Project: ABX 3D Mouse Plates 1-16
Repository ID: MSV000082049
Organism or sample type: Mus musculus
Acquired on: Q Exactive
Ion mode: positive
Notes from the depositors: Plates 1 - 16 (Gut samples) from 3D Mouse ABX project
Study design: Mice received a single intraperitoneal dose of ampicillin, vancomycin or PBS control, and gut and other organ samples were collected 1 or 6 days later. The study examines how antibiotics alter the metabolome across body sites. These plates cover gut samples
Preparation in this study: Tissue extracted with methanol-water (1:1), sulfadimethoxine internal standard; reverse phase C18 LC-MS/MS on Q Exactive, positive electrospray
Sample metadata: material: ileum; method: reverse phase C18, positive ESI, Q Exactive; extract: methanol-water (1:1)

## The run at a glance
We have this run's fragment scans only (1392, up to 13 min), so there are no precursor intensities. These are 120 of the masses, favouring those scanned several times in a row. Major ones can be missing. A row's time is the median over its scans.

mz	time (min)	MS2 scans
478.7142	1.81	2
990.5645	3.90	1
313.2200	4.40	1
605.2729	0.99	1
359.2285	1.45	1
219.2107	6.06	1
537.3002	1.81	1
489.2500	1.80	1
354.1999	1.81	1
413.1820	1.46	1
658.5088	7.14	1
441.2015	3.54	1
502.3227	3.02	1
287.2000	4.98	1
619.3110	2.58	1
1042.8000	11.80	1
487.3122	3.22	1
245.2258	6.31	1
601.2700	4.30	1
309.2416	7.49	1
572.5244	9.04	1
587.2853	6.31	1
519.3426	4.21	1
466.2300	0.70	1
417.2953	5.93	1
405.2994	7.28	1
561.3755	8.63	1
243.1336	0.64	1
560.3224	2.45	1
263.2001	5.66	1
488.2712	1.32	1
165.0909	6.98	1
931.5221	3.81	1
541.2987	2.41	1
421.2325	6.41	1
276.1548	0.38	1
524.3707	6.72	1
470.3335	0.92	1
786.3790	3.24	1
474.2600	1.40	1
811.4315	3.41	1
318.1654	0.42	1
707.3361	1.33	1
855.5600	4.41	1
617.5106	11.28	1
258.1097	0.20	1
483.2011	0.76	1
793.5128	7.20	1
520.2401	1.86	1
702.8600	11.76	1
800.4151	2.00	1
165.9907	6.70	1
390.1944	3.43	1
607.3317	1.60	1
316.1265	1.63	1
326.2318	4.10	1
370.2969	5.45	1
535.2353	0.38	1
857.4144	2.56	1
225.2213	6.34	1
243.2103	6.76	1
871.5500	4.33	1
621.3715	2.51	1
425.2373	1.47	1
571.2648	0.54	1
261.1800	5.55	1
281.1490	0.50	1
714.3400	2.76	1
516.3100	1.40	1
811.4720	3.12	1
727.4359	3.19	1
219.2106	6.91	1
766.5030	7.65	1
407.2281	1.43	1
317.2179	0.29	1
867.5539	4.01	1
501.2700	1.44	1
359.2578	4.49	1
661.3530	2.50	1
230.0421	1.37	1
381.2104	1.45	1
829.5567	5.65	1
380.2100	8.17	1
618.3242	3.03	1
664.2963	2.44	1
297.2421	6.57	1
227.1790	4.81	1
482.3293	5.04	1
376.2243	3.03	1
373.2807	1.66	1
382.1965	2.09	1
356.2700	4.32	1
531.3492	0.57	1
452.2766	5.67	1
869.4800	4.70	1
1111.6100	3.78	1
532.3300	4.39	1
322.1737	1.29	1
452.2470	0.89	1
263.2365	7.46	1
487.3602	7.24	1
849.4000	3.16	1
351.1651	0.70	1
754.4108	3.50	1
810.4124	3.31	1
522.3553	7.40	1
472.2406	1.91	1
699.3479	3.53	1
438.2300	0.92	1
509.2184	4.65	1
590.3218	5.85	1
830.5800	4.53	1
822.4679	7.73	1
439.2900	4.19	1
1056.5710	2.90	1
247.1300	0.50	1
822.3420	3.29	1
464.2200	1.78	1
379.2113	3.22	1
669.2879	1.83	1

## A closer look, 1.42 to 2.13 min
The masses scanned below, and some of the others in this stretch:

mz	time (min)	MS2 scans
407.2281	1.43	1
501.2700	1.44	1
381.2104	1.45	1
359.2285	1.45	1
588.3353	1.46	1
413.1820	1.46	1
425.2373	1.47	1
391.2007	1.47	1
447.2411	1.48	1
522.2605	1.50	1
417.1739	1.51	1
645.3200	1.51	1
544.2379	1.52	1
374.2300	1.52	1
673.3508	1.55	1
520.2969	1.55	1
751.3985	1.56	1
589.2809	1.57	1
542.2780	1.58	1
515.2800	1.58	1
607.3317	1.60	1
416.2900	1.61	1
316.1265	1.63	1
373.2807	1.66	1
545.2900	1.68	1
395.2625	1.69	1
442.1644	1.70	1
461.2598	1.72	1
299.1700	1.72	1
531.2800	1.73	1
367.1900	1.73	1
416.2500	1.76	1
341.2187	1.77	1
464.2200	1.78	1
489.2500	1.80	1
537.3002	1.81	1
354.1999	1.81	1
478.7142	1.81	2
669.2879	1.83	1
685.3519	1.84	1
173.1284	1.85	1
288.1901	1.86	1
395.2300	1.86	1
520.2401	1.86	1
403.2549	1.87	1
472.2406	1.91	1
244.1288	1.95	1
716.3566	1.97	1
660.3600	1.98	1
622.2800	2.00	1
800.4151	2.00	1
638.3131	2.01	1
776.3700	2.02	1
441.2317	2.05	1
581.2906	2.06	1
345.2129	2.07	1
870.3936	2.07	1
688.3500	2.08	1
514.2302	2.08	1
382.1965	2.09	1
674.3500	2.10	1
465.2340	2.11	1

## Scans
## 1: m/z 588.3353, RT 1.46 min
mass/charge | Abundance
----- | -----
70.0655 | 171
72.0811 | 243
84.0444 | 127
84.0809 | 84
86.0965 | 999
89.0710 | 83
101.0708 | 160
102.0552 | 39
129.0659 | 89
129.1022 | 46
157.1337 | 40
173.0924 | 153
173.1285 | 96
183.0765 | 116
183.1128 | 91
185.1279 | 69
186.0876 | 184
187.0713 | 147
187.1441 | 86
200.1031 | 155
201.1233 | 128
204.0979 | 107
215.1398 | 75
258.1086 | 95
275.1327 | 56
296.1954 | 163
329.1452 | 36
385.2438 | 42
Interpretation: Best ion formula, uncertain: C25H46N7O9+.
Peak assignments: 258.1086 C10H16N3O5+; 215.1398 C10H19N2O3+; 204.0979 C7H14N3O4+; 201.1233 C9H17N2O3+; 200.1031 C8H14N3O3+; 187.1441 C9H19N2O2+; 187.0713 C7H11N2O4+; 186.0876 C7H12N3O3+; 185.1279 C9H17N2O2+; 183.1128 C9H15N2O2+; 183.0765 C8H11N2O3+; 173.1285 C8H17N2O2+; 173.0924 C7H13N2O3+; 157.1337 C8H17N2O+; 129.0659 C5H9N2O2+; 101.0708 C4H9N2O+; 89.0710 C3H9N2O+; 86.0965 C5H12N+; 84.0809 C5H10N+; 84.0444 C4H6NO+; 72.0811 C4H10N+; 70.0655 C4H8N+

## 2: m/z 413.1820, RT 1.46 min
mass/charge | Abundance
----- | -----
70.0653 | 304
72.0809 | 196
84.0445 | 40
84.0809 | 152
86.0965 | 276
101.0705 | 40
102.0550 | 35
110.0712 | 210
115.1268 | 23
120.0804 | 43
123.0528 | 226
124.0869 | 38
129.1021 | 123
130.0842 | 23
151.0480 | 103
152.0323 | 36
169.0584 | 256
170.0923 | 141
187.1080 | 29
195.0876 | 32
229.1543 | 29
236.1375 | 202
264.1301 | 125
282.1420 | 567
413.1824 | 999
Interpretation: Tentatively Gln-Leu-Met, CSCCC(NC(=O)C(CC(C)C)NC(=O)C(N)CCC(N)=O)C(=O)O or a related isomer (C16H30N4O5S, [M+Na]+). Class: Polypeptides. This ion alone may not settle the call.
Peak assignments: 413.1824 C16H30N4NaO5S+ precursor; 282.1420 C11H21N3NaO4+; 264.1301 C14H20N2OS+•; 236.1375 C10H19N3NaO2+; 229.1543 C11H21N2O3+; 195.0876 C8H11N4O2+; 187.1080 C8H15N2O3+; 170.0923 C7H12N3O2+; 169.0584 C5H10N2NaO3+; 152.0323 C5H7NNaO3+; 151.0480 C5H8N2NaO2+; 124.0869 C6H10N3+; 123.0528 C4H8N2NaO+; 120.0804 C8H10N+; 110.0712 C5H8N3+; 102.0550 C4H8NO2+; 101.0705 C4H9N2O+; 86.0965 C5H12N+; 84.0809 C5H10N+; 84.0445 C4H6NO+; 72.0809 C4H10N+; 70.0653 C4H8N+

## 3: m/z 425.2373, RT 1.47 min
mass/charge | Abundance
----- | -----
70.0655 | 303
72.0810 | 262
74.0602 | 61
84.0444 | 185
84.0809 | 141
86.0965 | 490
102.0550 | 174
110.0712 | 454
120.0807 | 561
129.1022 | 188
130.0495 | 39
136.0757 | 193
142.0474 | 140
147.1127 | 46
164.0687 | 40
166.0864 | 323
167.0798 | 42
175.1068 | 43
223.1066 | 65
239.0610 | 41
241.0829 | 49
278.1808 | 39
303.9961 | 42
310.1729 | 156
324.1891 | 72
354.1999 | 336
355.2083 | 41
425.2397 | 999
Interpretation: Fragments with one fitting formula: 147.1127 C6H15N2O2+, 136.0757 C8H10NO+, 130.0495 C5H8NO3+, 120.0807 C8H10N+, 110.0712 C5H8N3+, 102.0550 C4H8NO2+, 86.0965 C5H12N+, 84.0809 C5H10N+, 84.0444 C4H6NO+, 74.0602 C3H8NO+, 72.0810 C4H10N+, 70.0655 C4H8N+. Formula: undetermined. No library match.

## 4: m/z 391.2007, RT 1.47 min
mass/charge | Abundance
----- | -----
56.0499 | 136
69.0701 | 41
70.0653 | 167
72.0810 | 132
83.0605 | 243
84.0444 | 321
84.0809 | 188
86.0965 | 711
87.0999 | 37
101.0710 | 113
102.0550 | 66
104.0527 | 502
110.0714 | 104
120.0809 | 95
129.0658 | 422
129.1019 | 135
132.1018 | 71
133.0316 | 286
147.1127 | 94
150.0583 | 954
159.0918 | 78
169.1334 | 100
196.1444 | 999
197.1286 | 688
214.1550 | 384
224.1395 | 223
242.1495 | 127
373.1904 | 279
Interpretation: Appears at about the same time as scan 2, and the two masses fit one molecule, C16H30N4O5S, as [M+Na]+ there and [M+H]+ here. Tentatively Gln-Leu-Met, CSCCC(NC(=O)C(CC(C)C)NC(=O)C(N)CCC(N)=O)C(=O)O or a related isomer (C16H30N4O5S, [M+H]+). Class: Polypeptides.
Peak assignments: 373.1904 C16H29N4O4S+ loss of H2O; 242.1495 C11H20N3O3+; 224.1395 C11H18N3O2+; 214.1550 C10H20N3O2+; 197.1286 C10H17N2O2+; 196.1444 C10H18N3O+; 169.1334 C9H17N2O+; 159.0918 C10H11N2+; 150.0583 C5H12NO2S+; 147.1127 C6H15N2O2+; 133.0316 C5H9O2S+; 132.1018 C6H14NO2+; 129.0658 C5H9N2O2+; 120.0809 C8H10N+; 110.0714 C5H8N3+; 104.0527 C4H10NS+; 102.0550 C4H8NO2+; 101.0710 C4H9N2O+; 86.0965 C5H12N+; 84.0809 C5H10N+; 84.0444 C4H6NO+; 83.0605 C4H7N2+; 72.0810 C4H10N+; 70.0653 C4H8N+; 69.0701 C5H9+; 56.0499 C3H6N+
Possible structures for C16H30N4O5S [M+H]+ (probability): Gln-Leu-Met, CSCCC(NC(=O)C(CC(C)C)NC(=O)C(N)CCC(N)=O)C(=O)O: 18%; Gln-Ile-Met, CCC(C)C(NC(=O)C(N)CCC(N)=O)C(=O)NC(CCSC)C(=O)O: 14%; other: 68%

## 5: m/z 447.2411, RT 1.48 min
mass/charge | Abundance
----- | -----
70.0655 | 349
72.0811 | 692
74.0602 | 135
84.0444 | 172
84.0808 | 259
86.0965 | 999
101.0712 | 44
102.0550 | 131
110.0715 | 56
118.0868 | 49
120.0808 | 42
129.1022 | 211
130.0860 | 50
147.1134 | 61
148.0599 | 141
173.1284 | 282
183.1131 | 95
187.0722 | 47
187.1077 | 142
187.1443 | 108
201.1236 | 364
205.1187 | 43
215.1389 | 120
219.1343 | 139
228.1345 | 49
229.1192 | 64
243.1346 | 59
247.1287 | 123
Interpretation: Fragments with one fitting formula: 173.1284 C8H17N2O2+, 147.1134 C6H15N2O2+, 130.0860 C6H12NO2+, 110.0715 C5H8N3+, 102.0550 C4H8NO2+, 86.0965 C5H12N+, 84.0808 C5H10N+, 84.0444 C4H6NO+, 74.0602 C3H8NO+, 72.0811 C4H10N+, 70.0655 C4H8N+. Formula: undetermined. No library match.

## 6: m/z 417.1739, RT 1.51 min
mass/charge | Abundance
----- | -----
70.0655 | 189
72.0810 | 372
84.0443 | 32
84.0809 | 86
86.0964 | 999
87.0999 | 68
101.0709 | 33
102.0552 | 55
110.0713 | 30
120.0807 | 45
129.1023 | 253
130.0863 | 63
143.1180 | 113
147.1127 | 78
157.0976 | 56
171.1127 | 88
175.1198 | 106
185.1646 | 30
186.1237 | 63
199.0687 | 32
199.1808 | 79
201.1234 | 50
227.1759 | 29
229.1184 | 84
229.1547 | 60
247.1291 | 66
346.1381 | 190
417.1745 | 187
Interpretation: C18H26N4NaO6+; most likely C18H26N4O6 as [M+Na]+. No structure assigned. Class: Polypeptides.
Peak assignments: 417.1745 C18H26N4NaO6+ precursor; 346.1381 C15H21N3NaO5+ loss of C3H5NO; 247.1291 C10H19N2O5+; 229.1547 C11H21N2O3+; 229.1184 C10H17N2O4+; 201.1234 C9H17N2O3+; 199.1808 C11H23N2O+; 186.1237 C8H16N3O2+; 171.1127 C8H15N2O2+; 157.0976 C7H13N2O2+; 147.1127 C6H15N2O2+; 143.1180 C7H15N2O+; 130.0863 C6H12NO2+; 120.0807 C8H10N+; 102.0552 C4H8NO2+; 86.0964 C5H12N+; 84.0809 C5H10N+; 72.0810 C4H10N+; 70.0655 C4H8N+

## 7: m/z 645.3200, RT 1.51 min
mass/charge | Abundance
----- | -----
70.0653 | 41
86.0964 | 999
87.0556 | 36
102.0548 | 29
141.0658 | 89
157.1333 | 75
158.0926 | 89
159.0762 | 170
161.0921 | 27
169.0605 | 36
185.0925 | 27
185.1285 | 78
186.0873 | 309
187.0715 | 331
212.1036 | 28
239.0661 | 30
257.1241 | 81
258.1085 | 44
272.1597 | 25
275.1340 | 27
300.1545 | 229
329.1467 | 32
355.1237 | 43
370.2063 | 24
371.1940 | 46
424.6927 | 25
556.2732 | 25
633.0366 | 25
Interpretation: Best ion formula, uncertain: C26H45N8O11+.
Peak assignments: 300.1545 C13H22N3O5+; 258.1085 C10H16N3O5+; 187.0715 C7H11N2O4+; 186.0873 C7H12N3O3+; 185.1285 C9H17N2O2+; 159.0762 C6H11N2O3+; 158.0926 C6H12N3O2+; 157.1333 C8H17N2O+; 141.0658 C6H9N2O2+; 86.0964 C5H12N+; 70.0653 C4H8N+

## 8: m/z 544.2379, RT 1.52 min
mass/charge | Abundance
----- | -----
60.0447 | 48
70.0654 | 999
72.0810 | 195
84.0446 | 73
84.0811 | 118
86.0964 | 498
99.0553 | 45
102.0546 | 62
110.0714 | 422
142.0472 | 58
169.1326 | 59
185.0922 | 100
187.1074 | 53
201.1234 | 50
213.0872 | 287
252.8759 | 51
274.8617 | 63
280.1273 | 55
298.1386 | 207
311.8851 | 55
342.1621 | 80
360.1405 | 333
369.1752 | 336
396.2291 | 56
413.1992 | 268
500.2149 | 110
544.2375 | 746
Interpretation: Fragments with one fitting formula: 110.0714 C5H8N3+, 102.0546 C4H8NO2+, 86.0964 C5H12N+, 84.0811 C5H10N+, 84.0446 C4H6NO+, 72.0810 C4H10N+, 70.0654 C4H8N+. Formula: undetermined. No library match.

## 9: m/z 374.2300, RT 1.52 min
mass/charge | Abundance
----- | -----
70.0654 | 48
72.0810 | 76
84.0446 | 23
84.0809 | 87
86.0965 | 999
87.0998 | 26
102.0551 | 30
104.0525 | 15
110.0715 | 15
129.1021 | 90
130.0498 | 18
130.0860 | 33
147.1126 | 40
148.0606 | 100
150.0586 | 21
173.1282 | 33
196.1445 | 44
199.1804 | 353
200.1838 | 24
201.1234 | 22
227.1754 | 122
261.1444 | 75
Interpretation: Tentatively Ile-Ile-Glu, CCC(C)C(N)C(=O)NC(C(=O)NC(CCC(=O)O)C(=O)O)C(C)CC or a related isomer (C17H31N3O6, [M+H]+).
Peak assignments: 261.1444 C11H21N2O5+; 227.1754 C12H23N2O2+; 199.1804 C11H23N2O+; 196.1445 C10H18N3O+; 148.0606 C5H10NO4+; 147.1126 C6H15N2O2+; 86.0965 C5H12N+; 84.0809 C5H10N+; 72.0810 C4H10N+; 70.0654 C4H8N+
Possible structures for C17H31N3O6 [M+H]+ (probability): Ile-Ile-Glu, CCC(C)C(N)C(=O)NC(C(=O)NC(CCC(=O)O)C(=O)O)C(C)CC: 16%; Leu-Leu-Glu, CC(C)CC(N)C(=O)NC(CC(C)C)C(=O)NC(CCC(=O)O)C(=O)O: 10%; Ile-Leu-Glu, CCC(C)C(N)C(=O)NC(CC(C)C)C(=O)NC(CCC(=O)O)C(=O)O: 7%; Leu-Ile-Glu, CCC(C)C(NC(=O)C(N)CC(C)C)C(=O)NC(CCC(=O)O)C(=O)O: 5%; other: 62%

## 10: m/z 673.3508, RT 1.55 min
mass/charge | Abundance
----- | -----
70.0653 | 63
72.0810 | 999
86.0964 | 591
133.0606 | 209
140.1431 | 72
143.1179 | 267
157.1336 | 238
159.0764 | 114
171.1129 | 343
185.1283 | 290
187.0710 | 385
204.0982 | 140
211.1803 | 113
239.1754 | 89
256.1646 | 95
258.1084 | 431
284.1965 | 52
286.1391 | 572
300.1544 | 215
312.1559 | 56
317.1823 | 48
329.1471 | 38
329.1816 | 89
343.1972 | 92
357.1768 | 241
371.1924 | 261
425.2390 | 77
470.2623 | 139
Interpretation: Best ion formula, uncertain: C28H49N8O11+. This ion alone may not settle the call.
Peak assignments: 300.1544 C13H22N3O5+; 286.1391 C12H20N3O5+; 284.1965 C14H26N3O3+; 258.1084 C10H16N3O5+; 239.1754 C13H23N2O2+; 211.1803 C12H23N2O+; 187.0710 C7H11N2O4+; 185.1283 C9H17N2O2+; 171.1129 C8H15N2O2+; 159.0764 C6H11N2O3+; 157.1336 C8H17N2O+; 143.1179 C7H15N2O+; 140.1431 C9H18N+; 133.0606 C4H9N2O3+; 86.0964 C5H12N+; 72.0810 C4H10N+; 70.0653 C4H8N+

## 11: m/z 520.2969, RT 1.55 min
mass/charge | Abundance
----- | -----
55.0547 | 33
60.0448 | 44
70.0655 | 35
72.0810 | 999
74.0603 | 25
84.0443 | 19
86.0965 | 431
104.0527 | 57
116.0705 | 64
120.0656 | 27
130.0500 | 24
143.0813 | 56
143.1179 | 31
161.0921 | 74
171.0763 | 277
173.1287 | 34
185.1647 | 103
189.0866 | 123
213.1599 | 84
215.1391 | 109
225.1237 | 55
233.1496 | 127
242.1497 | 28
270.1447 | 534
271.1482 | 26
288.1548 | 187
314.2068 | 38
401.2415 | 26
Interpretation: Tentatively Seryl-Threonyl-Valyl-Leucyl-Threonine, CC(C)CC(NC(=O)C(NC(=O)C(NC(=O)C(N)CO)C(C)O)C(C)C)C(=O)NC(C(=O)O)C(C)O or a related isomer (C22H41N5O9, [M+H]+). Class: Carboxylic acids and derivatives.
Peak assignments: 288.1548 C12H22N3O5+; 270.1447 C12H20N3O4+; 233.1496 C10H21N2O4+; 225.1237 C11H17N2O3+; 215.1391 C10H19N2O3+; 213.1599 C11H21N2O2+; 189.0866 C7H13N2O4+; 185.1647 C10H21N2O+; 171.0763 C7H11N2O3+; 161.0921 C6H13N2O3+; 143.0813 C6H11N2O2+; 116.0705 C5H10NO2+; 86.0965 C5H12N+; 72.0810 C4H10N+; 60.0448 C2H6NO+

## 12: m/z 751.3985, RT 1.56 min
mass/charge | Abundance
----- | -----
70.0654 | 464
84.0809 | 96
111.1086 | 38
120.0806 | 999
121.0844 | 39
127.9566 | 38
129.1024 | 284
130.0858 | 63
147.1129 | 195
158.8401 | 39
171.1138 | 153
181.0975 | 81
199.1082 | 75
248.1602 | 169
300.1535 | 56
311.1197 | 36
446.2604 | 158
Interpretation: Best ion formula, uncertain: C34H55N8O11+.
Peak assignments: 248.1602 C10H22N3O4+; 199.1082 C9H15N2O3+; 181.0975 C9H13N2O2+; 171.1138 C8H15N2O2+; 147.1129 C6H15N2O2+; 130.0858 C6H12NO2+; 120.0806 C8H10N+; 84.0809 C5H10N+; 70.0654 C4H8N+

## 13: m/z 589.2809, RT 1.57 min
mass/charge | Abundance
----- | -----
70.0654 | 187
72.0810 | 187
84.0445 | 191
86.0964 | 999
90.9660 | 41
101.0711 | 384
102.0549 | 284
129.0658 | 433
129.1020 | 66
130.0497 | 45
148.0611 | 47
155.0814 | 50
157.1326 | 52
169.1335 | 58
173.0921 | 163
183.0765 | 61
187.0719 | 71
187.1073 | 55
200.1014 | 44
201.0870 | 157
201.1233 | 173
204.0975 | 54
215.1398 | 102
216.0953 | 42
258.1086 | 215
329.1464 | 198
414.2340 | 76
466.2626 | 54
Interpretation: C24H41N6O11+; most likely C24H40N6O11 as [M+H]+. No structure assigned.
Peak assignments: 329.1464 C13H21N4O6+; 258.1086 C10H16N3O5+; 215.1398 C10H19N2O3+; 204.0975 C7H14N3O4+; 201.1233 C9H17N2O3+; 201.0870 C8H13N2O4+; 187.1073 C8H15N2O3+; 183.0765 C8H11N2O3+; 173.0921 C7H13N2O3+; 169.1335 C9H17N2O+; 155.0814 C7H11N2O2+; 130.0497 C5H8NO3+; 129.0658 C5H9N2O2+; 102.0549 C4H8NO2+; 101.0711 C4H9N2O+; 86.0964 C5H12N+; 84.0445 C4H6NO+; 72.0810 C4H10N+; 70.0654 C4H8N+

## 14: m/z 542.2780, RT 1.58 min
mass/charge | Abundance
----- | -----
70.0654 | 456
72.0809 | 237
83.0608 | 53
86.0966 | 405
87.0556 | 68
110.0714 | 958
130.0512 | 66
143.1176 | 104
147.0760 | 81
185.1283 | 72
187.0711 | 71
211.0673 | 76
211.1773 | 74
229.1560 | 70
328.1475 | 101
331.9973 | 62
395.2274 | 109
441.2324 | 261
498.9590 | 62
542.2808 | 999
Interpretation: Elutes with scan 11, and together they fit one molecule, C22H41N5O9, as [M+H]+ there and [M+Na]+ here. The ion is then C22H41N5NaO9+.
Peak assignments: 542.2808 C22H41N5NaO9+ precursor; 441.2324 C18H34N4NaO7+; 229.1560 C14H22NaO+; 211.1773 C10H24N2NaO+; 211.0673 C4H11N4O6+; 187.0711 C7H11N2O4+; 185.1283 C9H17N2O2+; 147.0760 C5H11N2O3+; 143.1176 C7H15N2O+; 110.0714 C5H8N3+; 87.0556 C3H7N2O+; 86.0966 C5H12N+; 83.0608 C4H7N2+; 72.0809 C4H10N+; 70.0654 C4H8N+

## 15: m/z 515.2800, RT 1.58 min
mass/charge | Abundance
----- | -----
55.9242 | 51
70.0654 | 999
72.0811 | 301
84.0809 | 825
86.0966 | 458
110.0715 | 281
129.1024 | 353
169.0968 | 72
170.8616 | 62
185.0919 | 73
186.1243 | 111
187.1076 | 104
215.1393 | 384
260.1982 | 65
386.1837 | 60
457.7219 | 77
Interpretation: Fragments with one fitting formula: 110.0715 C5H8N3+, 86.0966 C5H12N+, 84.0809 C5H10N+, 72.0811 C4H10N+, 70.0654 C4H8N+. Formula: undetermined. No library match.

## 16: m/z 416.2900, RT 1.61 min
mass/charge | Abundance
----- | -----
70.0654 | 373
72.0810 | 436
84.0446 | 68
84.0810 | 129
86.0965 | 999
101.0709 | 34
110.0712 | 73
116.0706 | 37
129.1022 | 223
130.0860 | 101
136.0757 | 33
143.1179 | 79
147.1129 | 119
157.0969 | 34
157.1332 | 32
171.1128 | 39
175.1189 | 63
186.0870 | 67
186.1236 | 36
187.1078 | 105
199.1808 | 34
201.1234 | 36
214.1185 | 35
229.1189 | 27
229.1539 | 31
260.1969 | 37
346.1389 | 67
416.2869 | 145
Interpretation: Ranked ion formulas (unconfirmed): C24H38N3O3+, score 0.73. Top candidate: [M+H]+ of C24H37N3O3. Assuming C24H38N3O3+: peaks explained: 187.1078 C8H15N2O3+, 186.0870 C7H12N3O3+, 147.1129 C6H15N2O2+, 143.1179 C7H15N2O+, 130.0860 C6H12NO2+, 110.0712 C5H8N3+, 86.0965 C5H12N+, 84.0810 C5H10N+, 84.0446 C4H6NO+, 72.0810 C4H10N+, 70.0654 C4H8N+. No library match.

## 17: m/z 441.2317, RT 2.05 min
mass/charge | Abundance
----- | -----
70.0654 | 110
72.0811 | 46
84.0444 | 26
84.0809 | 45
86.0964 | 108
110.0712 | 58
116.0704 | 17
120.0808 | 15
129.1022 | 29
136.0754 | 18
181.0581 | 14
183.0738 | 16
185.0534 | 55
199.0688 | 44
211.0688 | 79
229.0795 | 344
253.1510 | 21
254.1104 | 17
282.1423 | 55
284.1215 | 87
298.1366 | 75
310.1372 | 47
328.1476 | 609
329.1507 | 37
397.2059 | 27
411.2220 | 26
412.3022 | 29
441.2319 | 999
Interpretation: Best ion formula, uncertain: C18H34N4NaO7+.
Peak assignments: 441.2319 C18H34N4NaO7+ precursor; 411.2220 C17H32N4NaO6+ loss of CH2O; 397.2059 C16H30N4NaO6+ loss of C2H4O; 328.1476 C12H23N3NaO6+; 310.1372 C12H21N3NaO5+; 298.1366 C11H21N3NaO5+; 284.1215 C10H19N3NaO5+; 282.1423 C11H21N3NaO4+; 229.0795 C7H14N2NaO5+; 211.0688 C7H12N2NaO4+; 199.0688 C6H12N2NaO4+; 185.0534 C5H10N2NaO4+; 110.0712 C5H8N3+; 86.0964 C5H12N+; 84.0809 C5H10N+; 84.0444 C4H6NO+; 72.0811 C4H10N+; 70.0654 C4H8N+

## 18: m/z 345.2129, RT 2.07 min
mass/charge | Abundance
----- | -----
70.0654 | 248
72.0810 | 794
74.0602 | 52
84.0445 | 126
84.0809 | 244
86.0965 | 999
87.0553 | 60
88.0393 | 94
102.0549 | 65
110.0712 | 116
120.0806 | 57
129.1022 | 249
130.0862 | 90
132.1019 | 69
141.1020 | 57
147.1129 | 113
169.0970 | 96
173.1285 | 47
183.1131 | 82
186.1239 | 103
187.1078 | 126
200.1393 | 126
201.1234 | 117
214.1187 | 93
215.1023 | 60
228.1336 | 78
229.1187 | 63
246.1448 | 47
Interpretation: C15H29N4O5+; most likely C15H28N4O5 as [M+H]+. No structure assigned.
Peak assignments: 246.1448 C10H20N3O4+ loss of C5H9NO; 229.1187 C10H17N2O4+; 228.1336 C10H18N3O3+; 215.1023 C9H15N2O4+; 214.1187 C9H16N3O3+; 201.1234 C9H17N2O3+; 200.1393 C9H18N3O2+; 187.1078 C8H15N2O3+; 186.1239 C8H16N3O2+; 183.1131 C9H15N2O2+; 173.1285 C8H17N2O2+; 169.0970 C8H13N2O2+; 147.1129 C6H15N2O2+; 141.1020 C7H13N2O+; 132.1019 C6H14NO2+; 130.0862 C6H12NO2+; 120.0806 C8H10N+; 110.0712 C5H8N3+; 102.0549 C4H8NO2+; 88.0393 C3H6NO2+; 87.0553 C3H7N2O+; 86.0965 C5H12N+; 84.0809 C5H10N+; 84.0445 C4H6NO+; 74.0602 C3H8NO+; 72.0810 C4H10N+; 70.0654 C4H8N+
Possible structures for C15H28N4O5 [M+H]+ (probability): Val-Asn-Ile, CCC(C)C(NC(=O)C(CC(N)=O)NC(=O)C(N)C(C)C)C(=O)O: 15%; other: 85%

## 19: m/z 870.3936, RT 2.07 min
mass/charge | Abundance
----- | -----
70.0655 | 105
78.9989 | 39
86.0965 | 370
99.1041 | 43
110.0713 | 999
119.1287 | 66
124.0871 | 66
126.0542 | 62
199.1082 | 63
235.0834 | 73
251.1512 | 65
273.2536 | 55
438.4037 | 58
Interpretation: Fragments with one fitting formula: 124.0871 C6H10N3+, 119.1287 C4H15N4+, 110.0713 C5H8N3+, 86.0965 C5H12N+, 70.0655 C4H8N+. Formula: undetermined. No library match.

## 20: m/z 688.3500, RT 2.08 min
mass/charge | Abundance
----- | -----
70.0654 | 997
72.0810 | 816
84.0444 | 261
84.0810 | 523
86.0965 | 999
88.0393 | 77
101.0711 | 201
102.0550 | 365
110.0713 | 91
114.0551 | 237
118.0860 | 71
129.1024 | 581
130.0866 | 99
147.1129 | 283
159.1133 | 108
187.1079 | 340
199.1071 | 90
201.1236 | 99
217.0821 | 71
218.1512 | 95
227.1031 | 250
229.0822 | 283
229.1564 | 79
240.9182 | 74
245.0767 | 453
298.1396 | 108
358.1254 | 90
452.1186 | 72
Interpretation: Best ion formula, uncertain: C29H50N7O12+.
Peak assignments: 298.1396 C13H20N3O5+; 245.0767 C9H13N2O6+; 229.0822 C9H13N2O5+; 217.0821 C8H13N2O5+; 201.1236 C9H17N2O3+; 199.1071 C9H15N2O3+; 187.1079 C8H15N2O3+; 159.1133 C7H15N2O2+; 147.1129 C6H15N2O2+; 130.0866 C6H12NO2+; 118.0860 C5H12NO2+; 114.0551 C5H8NO2+; 110.0713 C5H8N3+; 102.0550 C4H8NO2+; 101.0711 C4H9N2O+; 88.0393 C3H6NO2+; 86.0965 C5H12N+; 84.0810 C5H10N+; 84.0444 C4H6NO+; 72.0810 C4H10N+; 70.0654 C4H8N+

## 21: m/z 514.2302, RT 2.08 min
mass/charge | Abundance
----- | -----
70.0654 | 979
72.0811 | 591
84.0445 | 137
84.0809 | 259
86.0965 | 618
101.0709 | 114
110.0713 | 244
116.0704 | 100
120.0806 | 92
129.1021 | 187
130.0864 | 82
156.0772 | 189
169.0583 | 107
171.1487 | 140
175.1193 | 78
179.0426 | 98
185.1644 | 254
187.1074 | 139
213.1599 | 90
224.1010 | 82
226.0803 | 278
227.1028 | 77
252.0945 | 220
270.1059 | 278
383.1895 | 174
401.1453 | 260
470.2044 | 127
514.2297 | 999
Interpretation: C20H37N5NaO7S+; most likely C20H37N5O7S as [M+Na]+. No structure assigned. This ion alone may not settle the call.
Peak assignments: 514.2297 C20H37N5NaO7S+ precursor; 470.2044 C18H33N5NaO6S+ loss of C2H4O; 401.1453 C14H26N4NaO6S+; 383.1895 C15H28N4NaO6+; 227.1028 C10H15N2O4+; 226.0803 C7H13N3NaO4+; 224.1010 C8H15N3NaO3+; 213.1599 C11H21N2O2+; 187.1074 C8H15N2O3+; 185.1644 C10H21N2O+; 179.0426 C6H8N2NaO3+; 175.1193 C6H15N4O2+; 171.1487 C9H19N2O+; 169.0583 C5H10N2NaO3+; 156.0772 C6H10N3O2+; 130.0864 C6H12NO2+; 120.0806 C8H10N+; 116.0704 C5H10NO2+; 110.0713 C5H8N3+; 101.0709 C4H9N2O+; 86.0965 C5H12N+; 84.0809 C5H10N+; 84.0445 C4H6NO+; 72.0811 C4H10N+; 70.0654 C4H8N+

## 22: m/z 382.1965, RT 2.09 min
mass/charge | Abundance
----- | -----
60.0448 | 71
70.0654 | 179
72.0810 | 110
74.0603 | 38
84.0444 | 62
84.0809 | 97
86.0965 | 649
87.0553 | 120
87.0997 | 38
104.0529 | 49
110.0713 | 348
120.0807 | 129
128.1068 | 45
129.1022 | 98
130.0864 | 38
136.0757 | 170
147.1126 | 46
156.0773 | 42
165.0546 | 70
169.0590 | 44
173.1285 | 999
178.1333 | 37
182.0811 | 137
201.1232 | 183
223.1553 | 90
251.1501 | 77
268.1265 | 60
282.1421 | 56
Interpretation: C18H28N3O6+; most likely C18H27N3O6 as [M+H]+. No structure assigned. Class: Polypeptides.
Peak assignments: 201.1232 C9H17N2O3+; 182.0811 C9H12NO3+; 173.1285 C8H17N2O2+; 165.0546 C9H9O3+; 156.0773 C6H10N3O2+; 147.1126 C6H15N2O2+; 136.0757 C8H10NO+; 128.1068 C7H14NO+; 120.0807 C8H10N+; 110.0713 C5H8N3+; 87.0553 C3H7N2O+; 86.0965 C5H12N+; 84.0809 C5H10N+; 84.0444 C4H6NO+; 72.0810 C4H10N+; 70.0654 C4H8N+; 60.0448 C2H6NO+

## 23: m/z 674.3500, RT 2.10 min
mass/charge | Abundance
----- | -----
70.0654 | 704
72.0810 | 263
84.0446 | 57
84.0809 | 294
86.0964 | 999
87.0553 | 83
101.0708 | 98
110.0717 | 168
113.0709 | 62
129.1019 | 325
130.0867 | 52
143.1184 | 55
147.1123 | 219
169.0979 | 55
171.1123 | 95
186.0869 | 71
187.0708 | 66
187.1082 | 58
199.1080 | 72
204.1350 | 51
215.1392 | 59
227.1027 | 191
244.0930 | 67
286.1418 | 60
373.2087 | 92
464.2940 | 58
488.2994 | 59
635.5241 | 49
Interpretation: Fragments with one fitting formula: 147.1123 C6H15N2O2+, 143.1184 C7H15N2O+, 130.0867 C6H12NO2+, 113.0709 C5H9N2O+, 101.0708 C4H9N2O+, 87.0553 C3H7N2O+, 86.0964 C5H12N+, 84.0809 C5H10N+, 84.0446 C4H6NO+, 72.0810 C4H10N+, 70.0654 C4H8N+. Formula: undetermined. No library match.

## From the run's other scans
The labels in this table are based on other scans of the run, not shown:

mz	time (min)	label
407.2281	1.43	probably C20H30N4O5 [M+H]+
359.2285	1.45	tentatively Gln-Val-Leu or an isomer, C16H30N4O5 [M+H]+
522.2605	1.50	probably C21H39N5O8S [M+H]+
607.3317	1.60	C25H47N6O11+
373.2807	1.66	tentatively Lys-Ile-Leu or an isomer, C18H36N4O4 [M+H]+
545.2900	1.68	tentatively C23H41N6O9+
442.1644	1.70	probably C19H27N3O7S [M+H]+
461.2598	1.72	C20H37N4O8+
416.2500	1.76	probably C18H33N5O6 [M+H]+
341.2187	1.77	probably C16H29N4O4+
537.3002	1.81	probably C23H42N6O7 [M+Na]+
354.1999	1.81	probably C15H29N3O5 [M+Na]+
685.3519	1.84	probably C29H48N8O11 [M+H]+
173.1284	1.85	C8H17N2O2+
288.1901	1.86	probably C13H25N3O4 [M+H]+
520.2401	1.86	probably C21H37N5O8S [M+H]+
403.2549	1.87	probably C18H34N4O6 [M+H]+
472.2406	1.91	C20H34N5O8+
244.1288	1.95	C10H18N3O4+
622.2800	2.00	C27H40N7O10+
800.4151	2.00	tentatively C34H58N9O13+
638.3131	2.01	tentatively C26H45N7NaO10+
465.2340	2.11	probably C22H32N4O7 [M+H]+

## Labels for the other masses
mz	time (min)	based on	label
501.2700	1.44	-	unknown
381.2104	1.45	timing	probably [M+Na]+ of the molecule that gives 359.2285 (tentatively Gln-Val-Leu or an isomer)
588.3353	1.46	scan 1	tentatively C25H46N7O9+
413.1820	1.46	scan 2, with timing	probably [M+Na]+ of the molecule that gives 391.2007 (tentatively Gln-Leu-Met or an isomer)
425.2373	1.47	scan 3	unknown
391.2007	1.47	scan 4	tentatively Gln-Leu-Met or an isomer, C16H30N4O5S [M+H]+
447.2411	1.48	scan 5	unknown
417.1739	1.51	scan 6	probably C18H26N4O6 [M+Na]+
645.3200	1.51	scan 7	tentatively C26H45N8O11+
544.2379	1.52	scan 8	unknown
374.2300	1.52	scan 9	tentatively Ile-Ile-Glu or an isomer, C17H31N3O6 [M+H]+
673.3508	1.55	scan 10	tentatively C28H49N8O11+
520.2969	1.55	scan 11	tentatively Seryl-Threonyl-Valyl-Leucyl-Threonine or an isomer, C22H41N5O9 [M+H]+
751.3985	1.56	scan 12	tentatively C34H55N8O11+
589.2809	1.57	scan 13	probably C24H40N6O11 [M+H]+
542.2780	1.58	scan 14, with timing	probably [M+Na]+ of the molecule that gives 520.2969 (tentatively Seryl-Threonyl-Valyl-Leucyl-Threonine or an isomer)
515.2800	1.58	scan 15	unknown
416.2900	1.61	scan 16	unknown
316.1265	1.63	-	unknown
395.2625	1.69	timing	probably [M+Na]+ of the molecule that gives 373.2807 (tentatively Lys-Ile-Leu or an isomer)
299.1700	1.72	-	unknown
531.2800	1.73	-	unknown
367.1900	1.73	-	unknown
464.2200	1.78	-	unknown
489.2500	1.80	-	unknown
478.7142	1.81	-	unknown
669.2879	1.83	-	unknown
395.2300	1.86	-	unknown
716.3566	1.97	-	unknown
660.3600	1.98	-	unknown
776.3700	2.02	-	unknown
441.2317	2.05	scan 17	tentatively C18H34N4NaO7+
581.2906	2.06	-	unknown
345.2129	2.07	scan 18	probably C15H28N4O5 [M+H]+
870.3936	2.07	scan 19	unknown
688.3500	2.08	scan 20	tentatively C29H50N7O12+
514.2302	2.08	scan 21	probably C20H37N5O7S [M+Na]+
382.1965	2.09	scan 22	probably C18H27N3O6 [M+H]+
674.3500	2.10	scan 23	unknown

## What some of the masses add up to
- At 1.45 min, 2 masses probably come from one molecule, tentatively Gln-Val-Leu or an isomer (C16H30N4O5): 359.2285 [M+H]+ and 381.2104 [M+Na]+.
- At 1.47 min, 2 masses probably come from one molecule, tentatively Gln-Leu-Met or an isomer (C16H30N4O5S): 391.2007 [M+H]+ and 413.1820 [M+Na]+.
- At 1.55 min, 2 masses probably come from one molecule, tentatively Seryl-Threonyl-Valyl-Leucyl-Threonine or an isomer (C22H41N5O9): 520.2969 [M+H]+ and 542.2780 [M+Na]+.
- At 1.66 min, 2 masses probably come from one molecule, tentatively Lys-Ile-Leu or an isomer (C18H36N4O4): 373.2807 [M+H]+ and 395.2625 [M+Na]+.